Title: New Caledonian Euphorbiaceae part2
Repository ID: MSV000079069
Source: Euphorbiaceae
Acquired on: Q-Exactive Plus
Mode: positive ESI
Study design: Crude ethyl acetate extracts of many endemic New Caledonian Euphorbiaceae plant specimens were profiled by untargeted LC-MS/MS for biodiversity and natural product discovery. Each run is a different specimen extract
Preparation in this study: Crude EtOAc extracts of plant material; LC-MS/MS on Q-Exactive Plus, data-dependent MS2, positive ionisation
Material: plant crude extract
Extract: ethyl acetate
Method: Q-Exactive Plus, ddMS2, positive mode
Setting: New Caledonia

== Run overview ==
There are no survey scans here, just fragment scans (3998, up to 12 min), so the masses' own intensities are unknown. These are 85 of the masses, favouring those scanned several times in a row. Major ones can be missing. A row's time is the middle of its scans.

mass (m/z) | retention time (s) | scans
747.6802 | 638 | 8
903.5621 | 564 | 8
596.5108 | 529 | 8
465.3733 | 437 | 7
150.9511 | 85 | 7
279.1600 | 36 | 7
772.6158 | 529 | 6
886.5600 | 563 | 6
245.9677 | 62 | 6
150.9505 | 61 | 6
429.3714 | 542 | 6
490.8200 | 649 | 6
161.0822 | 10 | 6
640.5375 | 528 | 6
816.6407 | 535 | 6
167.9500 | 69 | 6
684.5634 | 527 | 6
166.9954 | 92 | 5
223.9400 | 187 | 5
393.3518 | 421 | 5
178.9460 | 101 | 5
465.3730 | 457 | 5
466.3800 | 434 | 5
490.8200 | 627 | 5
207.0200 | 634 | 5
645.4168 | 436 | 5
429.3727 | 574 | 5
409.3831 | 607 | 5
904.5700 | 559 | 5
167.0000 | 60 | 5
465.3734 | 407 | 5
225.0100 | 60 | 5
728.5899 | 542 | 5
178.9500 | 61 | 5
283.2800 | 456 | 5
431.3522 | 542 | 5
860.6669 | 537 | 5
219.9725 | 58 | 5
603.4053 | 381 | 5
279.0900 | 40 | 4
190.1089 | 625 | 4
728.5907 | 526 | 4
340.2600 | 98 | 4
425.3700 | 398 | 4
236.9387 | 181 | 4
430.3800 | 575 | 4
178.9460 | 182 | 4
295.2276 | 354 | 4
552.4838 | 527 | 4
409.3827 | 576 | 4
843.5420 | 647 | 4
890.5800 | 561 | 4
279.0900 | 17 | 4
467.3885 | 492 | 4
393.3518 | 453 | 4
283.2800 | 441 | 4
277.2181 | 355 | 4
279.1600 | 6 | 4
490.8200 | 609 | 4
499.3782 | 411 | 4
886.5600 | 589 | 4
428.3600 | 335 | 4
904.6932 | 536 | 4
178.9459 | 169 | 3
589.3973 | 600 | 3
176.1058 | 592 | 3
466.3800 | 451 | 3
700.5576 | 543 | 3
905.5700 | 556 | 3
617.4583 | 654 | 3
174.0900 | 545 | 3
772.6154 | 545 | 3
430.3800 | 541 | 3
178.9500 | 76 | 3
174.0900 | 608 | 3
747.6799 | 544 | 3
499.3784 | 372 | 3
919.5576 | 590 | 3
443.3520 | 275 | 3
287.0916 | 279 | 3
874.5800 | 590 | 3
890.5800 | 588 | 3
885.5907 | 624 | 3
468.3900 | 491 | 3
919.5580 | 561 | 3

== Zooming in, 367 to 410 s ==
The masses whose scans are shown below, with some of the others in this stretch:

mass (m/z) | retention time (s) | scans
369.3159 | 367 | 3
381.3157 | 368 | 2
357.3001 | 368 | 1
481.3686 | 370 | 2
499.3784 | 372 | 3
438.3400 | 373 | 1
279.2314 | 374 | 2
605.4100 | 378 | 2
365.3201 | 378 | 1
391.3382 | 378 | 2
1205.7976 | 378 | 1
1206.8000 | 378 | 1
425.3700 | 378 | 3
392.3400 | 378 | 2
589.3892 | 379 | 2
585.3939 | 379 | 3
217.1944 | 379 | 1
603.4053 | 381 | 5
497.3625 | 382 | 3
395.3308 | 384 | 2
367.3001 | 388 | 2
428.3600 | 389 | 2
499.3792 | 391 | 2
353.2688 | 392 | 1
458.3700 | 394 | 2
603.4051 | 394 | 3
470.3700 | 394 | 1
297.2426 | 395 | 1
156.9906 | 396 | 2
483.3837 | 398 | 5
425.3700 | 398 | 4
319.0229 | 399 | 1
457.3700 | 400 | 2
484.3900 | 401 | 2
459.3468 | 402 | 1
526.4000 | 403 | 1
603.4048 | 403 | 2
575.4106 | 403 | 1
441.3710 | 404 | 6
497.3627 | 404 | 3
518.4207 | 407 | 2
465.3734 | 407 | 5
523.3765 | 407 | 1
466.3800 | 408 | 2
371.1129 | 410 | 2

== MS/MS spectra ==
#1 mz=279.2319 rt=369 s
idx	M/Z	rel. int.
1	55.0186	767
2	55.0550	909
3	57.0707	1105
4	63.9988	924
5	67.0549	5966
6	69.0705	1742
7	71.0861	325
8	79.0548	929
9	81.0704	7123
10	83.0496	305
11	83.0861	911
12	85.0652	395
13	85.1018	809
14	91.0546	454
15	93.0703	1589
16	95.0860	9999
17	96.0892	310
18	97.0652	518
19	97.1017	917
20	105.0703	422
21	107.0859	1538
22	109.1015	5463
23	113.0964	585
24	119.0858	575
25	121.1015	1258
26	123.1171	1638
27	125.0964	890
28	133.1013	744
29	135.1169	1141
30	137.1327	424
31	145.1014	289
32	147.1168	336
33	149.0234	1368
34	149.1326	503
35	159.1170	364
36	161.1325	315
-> [M+H-H2O]+ of FA 18:2;O, C18H32O3; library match, given at the level the spectrum supports. Compound class: fatty acid.
Peak formulas, by exact mass:
- 55.0550 C4H7+
- 57.0707 C4H9+
- 67.0549 C5H7+
- 69.0705 C5H9+
- 71.0861 C5H11+
- 79.0548 C6H7+
- 81.0704 C6H9+
- 83.0496 C5H7O+
- 83.0861 C6H11+
- 85.0652 C5H9O+
- 85.1018 C6H13+
- 91.0546 C7H7+
- 93.0703 C7H9+
- 95.0860 C7H11+
- 97.0652 C6H9O+
- 97.1017 C7H13+
- 105.0703 C8H9+
- 107.0859 C8H11+
- 109.1015 C8H13+
- 113.0964 C7H13O+
- 119.0858 C9H11+
- 137.1327 C10H17+

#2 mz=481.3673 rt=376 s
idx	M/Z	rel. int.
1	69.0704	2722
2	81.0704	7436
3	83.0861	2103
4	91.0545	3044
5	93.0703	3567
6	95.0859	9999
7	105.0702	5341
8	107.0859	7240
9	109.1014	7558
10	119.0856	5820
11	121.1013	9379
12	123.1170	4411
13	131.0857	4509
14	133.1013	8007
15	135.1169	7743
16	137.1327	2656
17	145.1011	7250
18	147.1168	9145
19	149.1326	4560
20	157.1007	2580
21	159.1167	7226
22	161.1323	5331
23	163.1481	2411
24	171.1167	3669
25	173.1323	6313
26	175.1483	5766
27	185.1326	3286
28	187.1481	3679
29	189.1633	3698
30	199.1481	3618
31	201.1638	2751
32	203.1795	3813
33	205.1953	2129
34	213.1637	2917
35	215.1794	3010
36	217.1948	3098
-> Fragments with one fitting formula: 171.1167 C13H15+, 157.1007 C12H13+, 137.1327 C10H17+, 131.0857 C10H11+, 119.0856 C9H11+, 109.1014 C8H13+, 107.0859 C8H11+, 105.0702 C8H9+, 95.0859 C7H11+, 93.0703 C7H9+, 91.0545 C7H7+, 83.0861 C6H11+, 81.0704 C6H9+, 69.0704 C5H9+. Formula: undetermined. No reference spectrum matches.

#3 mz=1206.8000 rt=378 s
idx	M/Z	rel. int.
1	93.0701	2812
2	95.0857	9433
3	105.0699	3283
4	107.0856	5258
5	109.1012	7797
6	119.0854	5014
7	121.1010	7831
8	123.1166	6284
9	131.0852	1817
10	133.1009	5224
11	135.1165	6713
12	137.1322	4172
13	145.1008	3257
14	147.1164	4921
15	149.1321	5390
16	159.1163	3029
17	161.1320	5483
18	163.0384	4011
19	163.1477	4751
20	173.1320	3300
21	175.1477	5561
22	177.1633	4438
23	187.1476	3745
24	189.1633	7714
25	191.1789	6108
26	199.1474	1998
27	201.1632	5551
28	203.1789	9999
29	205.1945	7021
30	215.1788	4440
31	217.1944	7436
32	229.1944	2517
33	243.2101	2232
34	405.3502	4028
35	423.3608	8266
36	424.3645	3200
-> Fragments with one fitting formula: 137.1322 C10H17+, 131.0852 C10H11+, 119.0854 C9H11+, 109.1012 C8H13+, 107.0856 C8H11+, 105.0699 C8H9+, 95.0857 C7H11+, 93.0701 C7H9+. Formula: undetermined. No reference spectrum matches.

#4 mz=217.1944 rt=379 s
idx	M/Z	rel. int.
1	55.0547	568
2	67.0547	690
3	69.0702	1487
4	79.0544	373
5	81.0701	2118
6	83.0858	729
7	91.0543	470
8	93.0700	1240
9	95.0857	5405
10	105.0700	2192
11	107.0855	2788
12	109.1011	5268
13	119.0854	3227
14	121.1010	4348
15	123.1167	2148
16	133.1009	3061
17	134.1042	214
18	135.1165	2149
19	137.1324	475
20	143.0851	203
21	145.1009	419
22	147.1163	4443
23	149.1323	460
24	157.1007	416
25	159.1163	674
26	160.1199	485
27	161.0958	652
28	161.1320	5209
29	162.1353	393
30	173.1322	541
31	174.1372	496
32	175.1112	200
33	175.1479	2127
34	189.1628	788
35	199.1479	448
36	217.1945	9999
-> Possibly a dimer of the ion at 109.1011. Fragments with one fitting formula: 137.1324 C10H17+, 119.0854 C9H11+, 109.1011 C8H13+, 107.0855 C8H11+, 105.0700 C8H9+, 95.0857 C7H11+, 93.0700 C7H9+, 91.0543 C7H7+, 83.0858 C6H11+, 81.0701 C6H9+, 79.0544 C6H7+, 69.0702 C5H9+, 67.0547 C5H7+, 55.0547 C4H7+. Formula: undetermined. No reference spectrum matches.

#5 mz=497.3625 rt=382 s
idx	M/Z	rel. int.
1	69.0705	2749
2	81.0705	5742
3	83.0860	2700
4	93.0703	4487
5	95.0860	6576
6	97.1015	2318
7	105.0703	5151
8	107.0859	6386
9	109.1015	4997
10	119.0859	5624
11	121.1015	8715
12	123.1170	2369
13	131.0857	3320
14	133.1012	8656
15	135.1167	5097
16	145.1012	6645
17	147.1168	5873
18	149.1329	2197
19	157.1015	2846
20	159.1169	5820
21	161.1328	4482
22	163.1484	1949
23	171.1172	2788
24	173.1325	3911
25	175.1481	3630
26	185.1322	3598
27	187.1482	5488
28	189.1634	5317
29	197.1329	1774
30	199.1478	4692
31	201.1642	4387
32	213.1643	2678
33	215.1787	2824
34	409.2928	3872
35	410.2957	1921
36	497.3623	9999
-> C32H50O5, seen as [M+H-H2O]+. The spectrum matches 3-O-acetyl-11-hydroxy-beta-boswellic acid, CC(=O)OC1CCC2(C)C(CCC3(C)C2C(O)C=C2C4C(C)C(C)CCC4(C)CCC23C)C1(C)C(=O)O (MSI level 2).
Peak formulas, by exact mass:
- 69.0705 C5H9+
- 81.0705 C6H9+
- 83.0860 C6H11+
- 93.0703 C7H9+
- 95.0860 C7H11+
- 105.0703 C8H9+
- 107.0859 C8H11+
- 109.1015 C8H13+
- 119.0859 C9H11+
- 131.0857 C10H11+
- 157.1015 C12H13+
- 171.1172 C13H15+
- 185.1322 C14H17+
- 199.1478 C15H19+
- 213.1643 C16H21+
- 497.3623 C32H49O4+ precursor

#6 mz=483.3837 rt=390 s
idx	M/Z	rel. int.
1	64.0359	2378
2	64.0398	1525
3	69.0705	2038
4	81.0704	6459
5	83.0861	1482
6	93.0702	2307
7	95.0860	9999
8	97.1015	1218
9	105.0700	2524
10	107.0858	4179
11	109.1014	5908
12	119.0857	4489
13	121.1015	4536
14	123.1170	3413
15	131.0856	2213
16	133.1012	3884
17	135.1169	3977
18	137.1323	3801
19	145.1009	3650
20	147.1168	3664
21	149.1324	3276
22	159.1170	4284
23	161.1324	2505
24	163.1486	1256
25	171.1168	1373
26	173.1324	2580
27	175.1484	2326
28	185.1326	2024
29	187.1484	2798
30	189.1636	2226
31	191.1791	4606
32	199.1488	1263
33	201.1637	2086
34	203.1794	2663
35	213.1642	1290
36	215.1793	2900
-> [M+H]+ of C32H50O3; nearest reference C=C(C)C1CCC2(COC(C)=O)CCC3(C)C(CCC4C5(C)CCC(=O)C(C)(C)C5CCC43C)C12, or a close isomer.
Peak formulas, by exact mass:
- 69.0705 C5H9+
- 81.0704 C6H9+
- 83.0861 C6H11+
- 93.0702 C7H9+
- 95.0860 C7H11+
- 105.0700 C8H9+
- 107.0858 C8H11+
- 109.1014 C8H13+
- 119.0857 C9H11+
- 131.0856 C10H11+
- 137.1323 C10H17+
- 171.1168 C13H15+
- 185.1326 C14H17+
- 189.1636 C14H21+
- 199.1488 C15H19+
- 201.1637 C15H21+
- 203.1794 C15H23+
- 215.1793 C16H23+

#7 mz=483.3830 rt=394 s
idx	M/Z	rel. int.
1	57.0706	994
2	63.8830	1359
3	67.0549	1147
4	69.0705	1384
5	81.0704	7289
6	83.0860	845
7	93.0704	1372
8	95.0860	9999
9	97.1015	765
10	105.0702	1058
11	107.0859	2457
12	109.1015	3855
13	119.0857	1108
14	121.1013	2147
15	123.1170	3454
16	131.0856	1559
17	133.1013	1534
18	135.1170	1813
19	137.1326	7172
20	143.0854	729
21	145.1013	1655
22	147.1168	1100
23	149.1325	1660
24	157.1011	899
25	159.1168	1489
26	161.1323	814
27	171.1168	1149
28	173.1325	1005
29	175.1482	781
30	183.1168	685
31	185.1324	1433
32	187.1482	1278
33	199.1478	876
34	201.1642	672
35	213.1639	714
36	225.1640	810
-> Level 3: C32H50O3 | [M+H]+ | C=C(C)C1CCC2(COC(C)=O)CCC3(C)C(CCC4C5(C)CCC(=O)C(C)(C)C5CCC43C)C12 or isomer.
Peak formulas, by exact mass:
- 57.0706 C4H9+
- 67.0549 C5H7+
- 69.0705 C5H9+
- 81.0704 C6H9+
- 83.0860 C6H11+
- 93.0704 C7H9+
- 95.0860 C7H11+
- 105.0702 C8H9+
- 107.0859 C8H11+
- 109.1015 C8H13+
- 119.0857 C9H11+
- 131.0856 C10H11+
- 137.1326 C10H17+
- 143.0854 C11H11+
- 171.1168 C13H15+
- 185.1324 C14H17+
- 199.1478 C15H19+
- 201.1642 C15H21+

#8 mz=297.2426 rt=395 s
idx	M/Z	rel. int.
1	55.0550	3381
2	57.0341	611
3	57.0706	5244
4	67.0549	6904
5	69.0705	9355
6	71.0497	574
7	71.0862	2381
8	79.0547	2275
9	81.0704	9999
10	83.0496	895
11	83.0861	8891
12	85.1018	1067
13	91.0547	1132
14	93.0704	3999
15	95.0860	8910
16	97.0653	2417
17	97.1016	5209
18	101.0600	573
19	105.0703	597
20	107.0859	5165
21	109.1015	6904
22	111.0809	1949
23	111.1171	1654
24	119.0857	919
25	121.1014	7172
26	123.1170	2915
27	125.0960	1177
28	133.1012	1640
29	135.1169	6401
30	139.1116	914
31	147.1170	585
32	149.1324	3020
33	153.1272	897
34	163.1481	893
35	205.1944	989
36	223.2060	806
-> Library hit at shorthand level: FA 18:2;O | C18H32O3 | [M+H]+. Only the carbons, unsaturation and extra oxygens of the chain are known.
Peak formulas, by exact mass:
- 55.0550 C4H7+
- 57.0706 C4H9+
- 67.0549 C5H7+
- 69.0705 C5H9+
- 71.0497 C4H7O+
- 71.0862 C5H11+
- 79.0547 C6H7+
- 81.0704 C6H9+
- 83.0496 C5H7O+
- 83.0861 C6H11+
- 85.1018 C6H13+
- 91.0547 C7H7+
- 93.0704 C7H9+
- 95.0860 C7H11+
- 97.0653 C6H9O+
- 97.1016 C7H13+
- 105.0703 C8H9+
- 107.0859 C8H11+
- 109.1015 C8H13+
- 111.0809 C7H11O+
- 111.1171 C8H15+
- 119.0857 C9H11+
- 125.0960 C8H13O+
- 139.1116 C9H15O+
- 153.1272 C10H17O+

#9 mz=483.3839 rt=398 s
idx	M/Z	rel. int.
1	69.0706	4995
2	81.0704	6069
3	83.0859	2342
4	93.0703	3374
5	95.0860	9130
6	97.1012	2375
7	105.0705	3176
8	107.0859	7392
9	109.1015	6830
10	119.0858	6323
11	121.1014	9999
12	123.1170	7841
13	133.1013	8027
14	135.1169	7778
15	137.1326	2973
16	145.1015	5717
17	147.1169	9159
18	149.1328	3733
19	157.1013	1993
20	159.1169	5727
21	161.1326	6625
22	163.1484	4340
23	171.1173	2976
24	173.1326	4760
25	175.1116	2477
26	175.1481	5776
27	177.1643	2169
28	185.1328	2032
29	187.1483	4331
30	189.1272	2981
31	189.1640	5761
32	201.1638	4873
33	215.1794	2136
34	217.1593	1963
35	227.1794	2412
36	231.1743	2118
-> C32H50O3, [M+H]+: C=C(C)C1CCC2(COC(C)=O)CCC3(C)C(CCC4C5(C)CCC(=O)C(C)(C)C5CCC43C)C12 or an isomer (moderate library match). Compound class: Lipids and lipid-like molecules > Prenol lipids.
Peak formulas, by exact mass:
- 69.0706 C5H9+
- 81.0704 C6H9+
- 83.0859 C6H11+
- 93.0703 C7H9+
- 95.0860 C7H11+
- 105.0705 C8H9+
- 107.0859 C8H11+
- 109.1015 C8H13+
- 119.0858 C9H11+
- 137.1326 C10H17+
- 171.1173 C13H15+
- 177.1643 C13H21+
- 185.1328 C14H17+
- 189.1640 C14H21+
- 201.1638 C15H21+
- 215.1794 C16H23+
- 227.1794 C17H23+

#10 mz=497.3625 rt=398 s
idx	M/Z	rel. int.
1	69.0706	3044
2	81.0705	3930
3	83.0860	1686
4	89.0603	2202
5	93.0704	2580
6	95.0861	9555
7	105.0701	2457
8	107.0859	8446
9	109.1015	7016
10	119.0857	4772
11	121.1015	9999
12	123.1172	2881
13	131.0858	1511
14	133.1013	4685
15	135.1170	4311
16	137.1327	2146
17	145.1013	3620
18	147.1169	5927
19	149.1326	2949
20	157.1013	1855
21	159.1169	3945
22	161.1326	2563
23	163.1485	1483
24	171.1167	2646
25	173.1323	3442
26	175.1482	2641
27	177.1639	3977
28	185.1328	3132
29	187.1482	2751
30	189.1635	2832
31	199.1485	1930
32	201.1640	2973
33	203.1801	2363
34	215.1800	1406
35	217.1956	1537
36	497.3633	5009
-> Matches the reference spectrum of 3-O-acetyl-11-hydroxy-beta-boswellic acid. Formula C32H50O5, ion [M+H-H2O]+, structure CC(=O)OC1CCC2(C)C(CCC3(C)C2C(O)C=C2C4C(C)C(C)CCC4(C)CCC23C)C1(C)C(=O)O. (Lipids and lipid-like molecules / Prenol lipids).
Peak formulas, by exact mass:
- 69.0706 C5H9+
- 81.0705 C6H9+
- 83.0860 C6H11+
- 93.0704 C7H9+
- 95.0861 C7H11+
- 105.0701 C8H9+
- 107.0859 C8H11+
- 109.1015 C8H13+
- 119.0857 C9H11+
- 131.0858 C10H11+
- 137.1327 C10H17+
- 157.1013 C12H13+
- 171.1167 C13H15+
- 185.1328 C14H17+
- 199.1485 C15H19+
- 497.3633 C32H49O4+ precursor

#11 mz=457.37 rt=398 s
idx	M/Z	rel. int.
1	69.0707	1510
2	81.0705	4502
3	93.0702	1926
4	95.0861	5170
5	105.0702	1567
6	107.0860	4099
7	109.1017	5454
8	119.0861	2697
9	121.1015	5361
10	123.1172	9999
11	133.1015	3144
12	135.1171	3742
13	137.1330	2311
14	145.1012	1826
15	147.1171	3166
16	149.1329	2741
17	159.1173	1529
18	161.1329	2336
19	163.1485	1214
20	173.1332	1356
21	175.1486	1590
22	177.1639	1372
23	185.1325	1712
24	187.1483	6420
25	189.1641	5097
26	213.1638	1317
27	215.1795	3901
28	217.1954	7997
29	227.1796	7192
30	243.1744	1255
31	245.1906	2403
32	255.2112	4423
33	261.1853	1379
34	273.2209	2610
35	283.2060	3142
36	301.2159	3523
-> C30H48O3, [M+H]+: Ursolic acid or an isomer (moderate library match). CC1CCC2(C(=O)O)CCC3(C)C(=CCC4C5(C)CCC(O)C(C)(C)C5CCC43C)C2C1C.
Peak formulas, by exact mass:
- 69.0707 C5H9+
- 81.0705 C6H9+
- 93.0702 C7H9+
- 95.0861 C7H11+
- 105.0702 C8H9+
- 107.0860 C8H11+
- 109.1017 C8H13+
- 119.0861 C9H11+
- 137.1330 C10H17+
- 177.1639 C13H21+
- 189.1641 C14H21+
- 215.1795 C16H23+
- 217.1954 C16H25+

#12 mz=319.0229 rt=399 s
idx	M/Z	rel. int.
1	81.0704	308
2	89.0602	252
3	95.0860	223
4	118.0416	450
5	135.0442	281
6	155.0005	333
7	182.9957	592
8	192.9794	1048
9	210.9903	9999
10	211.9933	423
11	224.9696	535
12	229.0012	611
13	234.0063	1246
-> Formula: undetermined. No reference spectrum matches.

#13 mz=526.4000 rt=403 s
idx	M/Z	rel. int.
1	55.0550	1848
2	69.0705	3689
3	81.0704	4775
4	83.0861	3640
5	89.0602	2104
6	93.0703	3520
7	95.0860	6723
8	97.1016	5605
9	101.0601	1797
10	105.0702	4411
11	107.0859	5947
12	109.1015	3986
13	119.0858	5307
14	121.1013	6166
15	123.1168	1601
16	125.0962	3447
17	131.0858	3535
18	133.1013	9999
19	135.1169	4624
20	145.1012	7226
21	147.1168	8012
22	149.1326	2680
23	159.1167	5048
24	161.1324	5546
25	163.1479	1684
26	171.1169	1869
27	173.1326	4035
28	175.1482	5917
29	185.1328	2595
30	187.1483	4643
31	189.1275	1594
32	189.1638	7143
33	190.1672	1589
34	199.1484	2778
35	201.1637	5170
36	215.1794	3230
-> Best ion formula, uncertain: C34H53O4+. What was isolated is the M+1 isotope of that ion.

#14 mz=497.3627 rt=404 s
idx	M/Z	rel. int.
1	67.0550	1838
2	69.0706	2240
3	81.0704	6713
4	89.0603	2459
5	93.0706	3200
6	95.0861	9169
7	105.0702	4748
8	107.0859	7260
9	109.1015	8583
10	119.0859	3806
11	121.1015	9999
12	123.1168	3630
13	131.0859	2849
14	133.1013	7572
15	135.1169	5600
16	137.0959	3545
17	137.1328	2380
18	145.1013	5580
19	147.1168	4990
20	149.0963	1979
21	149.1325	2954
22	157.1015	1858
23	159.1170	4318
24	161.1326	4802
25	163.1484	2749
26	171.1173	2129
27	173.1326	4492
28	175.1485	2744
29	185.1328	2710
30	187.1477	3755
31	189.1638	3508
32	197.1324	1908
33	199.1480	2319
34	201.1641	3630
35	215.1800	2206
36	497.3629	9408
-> [M+H-H2O]+, C32H50O5, CC(=O)OC1CCC2(C)C(CCC3(C)C2C(O)C=C2C4C(C)C(C)CCC4(C)CCC23C)C1(C)C(=O)O, 3-O-acetyl-11-hydroxy-beta-boswellic acid [level 2]. Compound class: Lipids and lipid-like molecules > Prenol lipids.
Peak formulas, by exact mass:
- 67.0550 C5H7+
- 69.0706 C5H9+
- 81.0704 C6H9+
- 93.0706 C7H9+
- 95.0861 C7H11+
- 105.0702 C8H9+
- 107.0859 C8H11+
- 109.1015 C8H13+
- 119.0859 C9H11+
- 131.0859 C10H11+
- 137.1328 C10H17+
- 157.1015 C12H13+
- 171.1173 C13H15+
- 185.1328 C14H17+
- 199.1480 C15H19+
- 497.3629 C32H49O4+ precursor

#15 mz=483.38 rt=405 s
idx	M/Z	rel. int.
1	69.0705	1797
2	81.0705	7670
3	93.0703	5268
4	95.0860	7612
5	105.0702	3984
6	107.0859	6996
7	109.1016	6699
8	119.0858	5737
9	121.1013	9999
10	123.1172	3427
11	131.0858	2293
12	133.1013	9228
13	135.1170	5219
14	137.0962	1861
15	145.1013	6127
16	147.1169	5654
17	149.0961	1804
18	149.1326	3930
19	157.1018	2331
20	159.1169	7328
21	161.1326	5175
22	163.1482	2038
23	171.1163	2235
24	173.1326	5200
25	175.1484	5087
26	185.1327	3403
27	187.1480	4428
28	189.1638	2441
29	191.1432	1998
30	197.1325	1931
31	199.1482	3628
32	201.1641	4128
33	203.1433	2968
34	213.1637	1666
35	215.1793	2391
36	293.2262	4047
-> Fragments with one fitting formula: 171.1163 C13H15+, 157.1018 C12H13+, 131.0858 C10H11+, 119.0858 C9H11+, 109.1016 C8H13+, 107.0859 C8H11+, 105.0702 C8H9+, 95.0860 C7H11+, 93.0703 C7H9+, 81.0705 C6H9+, 69.0705 C5H9+. Formula: undetermined. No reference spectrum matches.

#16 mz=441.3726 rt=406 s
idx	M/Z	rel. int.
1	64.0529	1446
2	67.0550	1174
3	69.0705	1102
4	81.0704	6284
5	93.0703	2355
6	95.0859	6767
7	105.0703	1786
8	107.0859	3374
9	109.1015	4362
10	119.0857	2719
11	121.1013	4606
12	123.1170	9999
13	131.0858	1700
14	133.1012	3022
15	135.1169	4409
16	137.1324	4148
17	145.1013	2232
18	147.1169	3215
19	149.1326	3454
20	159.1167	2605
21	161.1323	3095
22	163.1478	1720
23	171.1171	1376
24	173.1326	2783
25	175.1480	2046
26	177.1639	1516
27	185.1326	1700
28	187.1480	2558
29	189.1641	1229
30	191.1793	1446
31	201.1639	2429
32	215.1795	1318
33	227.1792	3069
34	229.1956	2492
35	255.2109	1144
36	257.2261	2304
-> Tentative: Protopanaxatriol (C30H52O4, [M+H-2H2O]+), CC(C)=CCCC(C)(O)C1CCC2(C)C1C(O)CC1C3(C)CCC(O)C(C)(C)C3C(O)CC12C, or a close isomer.
Peak formulas, by exact mass:
- 67.0550 C5H7+
- 69.0705 C5H9+
- 81.0704 C6H9+
- 93.0703 C7H9+
- 95.0859 C7H11+
- 105.0703 C8H9+
- 107.0859 C8H11+
- 109.1015 C8H13+
- 119.0857 C9H11+
- 131.0858 C10H11+
- 137.1324 C10H17+
- 171.1171 C13H15+
- 177.1639 C13H21+
- 185.1326 C14H17+
- 189.1641 C14H21+
- 201.1639 C15H21+
- 215.1795 C16H23+
- 255.2109 C19H27+
- 257.2261 C19H29+

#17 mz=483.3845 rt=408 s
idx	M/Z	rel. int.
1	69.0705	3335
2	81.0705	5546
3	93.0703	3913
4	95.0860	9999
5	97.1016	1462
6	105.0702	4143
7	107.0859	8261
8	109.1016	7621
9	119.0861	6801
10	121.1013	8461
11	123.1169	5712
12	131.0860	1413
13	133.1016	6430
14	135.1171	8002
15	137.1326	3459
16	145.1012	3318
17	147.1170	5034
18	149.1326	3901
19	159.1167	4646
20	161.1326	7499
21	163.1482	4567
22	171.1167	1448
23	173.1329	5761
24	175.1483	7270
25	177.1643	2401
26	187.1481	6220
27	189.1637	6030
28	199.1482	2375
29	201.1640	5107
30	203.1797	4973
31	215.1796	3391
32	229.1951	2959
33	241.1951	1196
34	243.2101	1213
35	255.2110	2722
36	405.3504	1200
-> Level 3: C32H50O3 | [M+H]+ | CC(=C)C1CCC2(COC(C)=O)CCC3(C)C(CCC4C5(C)CCC(=O)C(C)(C)C5CCC43C)C12 or isomer. Compound class: Prenol lipids.
Peak formulas, by exact mass:
- 69.0705 C5H9+
- 81.0705 C6H9+
- 93.0703 C7H9+
- 95.0860 C7H11+
- 105.0702 C8H9+
- 107.0859 C8H11+
- 109.1016 C8H13+
- 119.0861 C9H11+
- 131.0860 C10H11+
- 137.1326 C10H17+
- 171.1167 C13H15+
- 177.1643 C13H21+
- 189.1637 C14H21+
- 199.1482 C15H19+
- 201.1640 C15H21+
- 203.1797 C15H23+
- 215.1796 C16H23+
- 229.1951 C17H25+
- 405.3504 C30H45+ loss of C2H6O3

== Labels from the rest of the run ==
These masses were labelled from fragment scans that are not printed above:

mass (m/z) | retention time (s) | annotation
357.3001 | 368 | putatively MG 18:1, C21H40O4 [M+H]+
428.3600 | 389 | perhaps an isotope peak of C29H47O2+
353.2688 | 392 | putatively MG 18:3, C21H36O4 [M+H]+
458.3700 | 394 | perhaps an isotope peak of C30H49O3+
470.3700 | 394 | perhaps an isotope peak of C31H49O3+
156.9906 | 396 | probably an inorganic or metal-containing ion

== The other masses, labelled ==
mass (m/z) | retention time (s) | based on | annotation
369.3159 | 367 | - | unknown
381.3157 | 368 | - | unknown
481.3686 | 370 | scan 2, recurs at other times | unknown (perhaps background, or a peak's tail)
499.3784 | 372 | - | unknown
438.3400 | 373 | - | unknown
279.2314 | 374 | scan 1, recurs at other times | putatively FA 18:2;O, C18H32O3 [M+H-H2O]+ (perhaps background, or a peak's tail)
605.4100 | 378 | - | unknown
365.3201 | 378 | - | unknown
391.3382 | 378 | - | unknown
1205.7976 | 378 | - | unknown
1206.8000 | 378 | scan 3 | unknown
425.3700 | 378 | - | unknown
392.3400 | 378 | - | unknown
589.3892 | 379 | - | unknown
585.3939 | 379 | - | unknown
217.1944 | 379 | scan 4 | unknown
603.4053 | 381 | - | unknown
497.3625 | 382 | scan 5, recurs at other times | putatively 3-O-acetyl-11-hydroxy-beta-boswellic acid, C32H50O5 [M+H-H2O]+ (perhaps background, or a peak's tail)
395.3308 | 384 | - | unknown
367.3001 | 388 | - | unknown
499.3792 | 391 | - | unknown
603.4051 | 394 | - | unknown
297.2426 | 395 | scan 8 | putatively FA 18:2;O, C18H32O3 [M+H]+
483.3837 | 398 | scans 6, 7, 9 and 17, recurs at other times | tentatively C=C(C)C1CCC2(COC(C)=O)CCC3(C)C(CCC4C5(C)CCC(=O)C(C)(C)C5CCC43C)C12 or an isomer, C32H50O3 [M+H]+ (perhaps background, or a peak's tail)
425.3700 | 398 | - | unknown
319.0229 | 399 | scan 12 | unknown
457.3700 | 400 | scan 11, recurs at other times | tentatively Ursolic acid or an isomer, C30H48O3 [M+H]+ (perhaps background, or a peak's tail)
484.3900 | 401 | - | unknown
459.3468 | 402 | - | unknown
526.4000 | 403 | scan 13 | perhaps an isotope peak of C34H53O4+
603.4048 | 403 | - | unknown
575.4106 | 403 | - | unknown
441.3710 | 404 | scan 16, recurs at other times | tentatively Protopanaxatriol or an isomer, C30H52O4 [M+H-2H2O]+ (perhaps background, or a peak's tail)
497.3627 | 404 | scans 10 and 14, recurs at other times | putatively 3-O-acetyl-11-hydroxy-beta-boswellic acid, C32H50O5 [M+H-H2O]+ (perhaps background, or a peak's tail)
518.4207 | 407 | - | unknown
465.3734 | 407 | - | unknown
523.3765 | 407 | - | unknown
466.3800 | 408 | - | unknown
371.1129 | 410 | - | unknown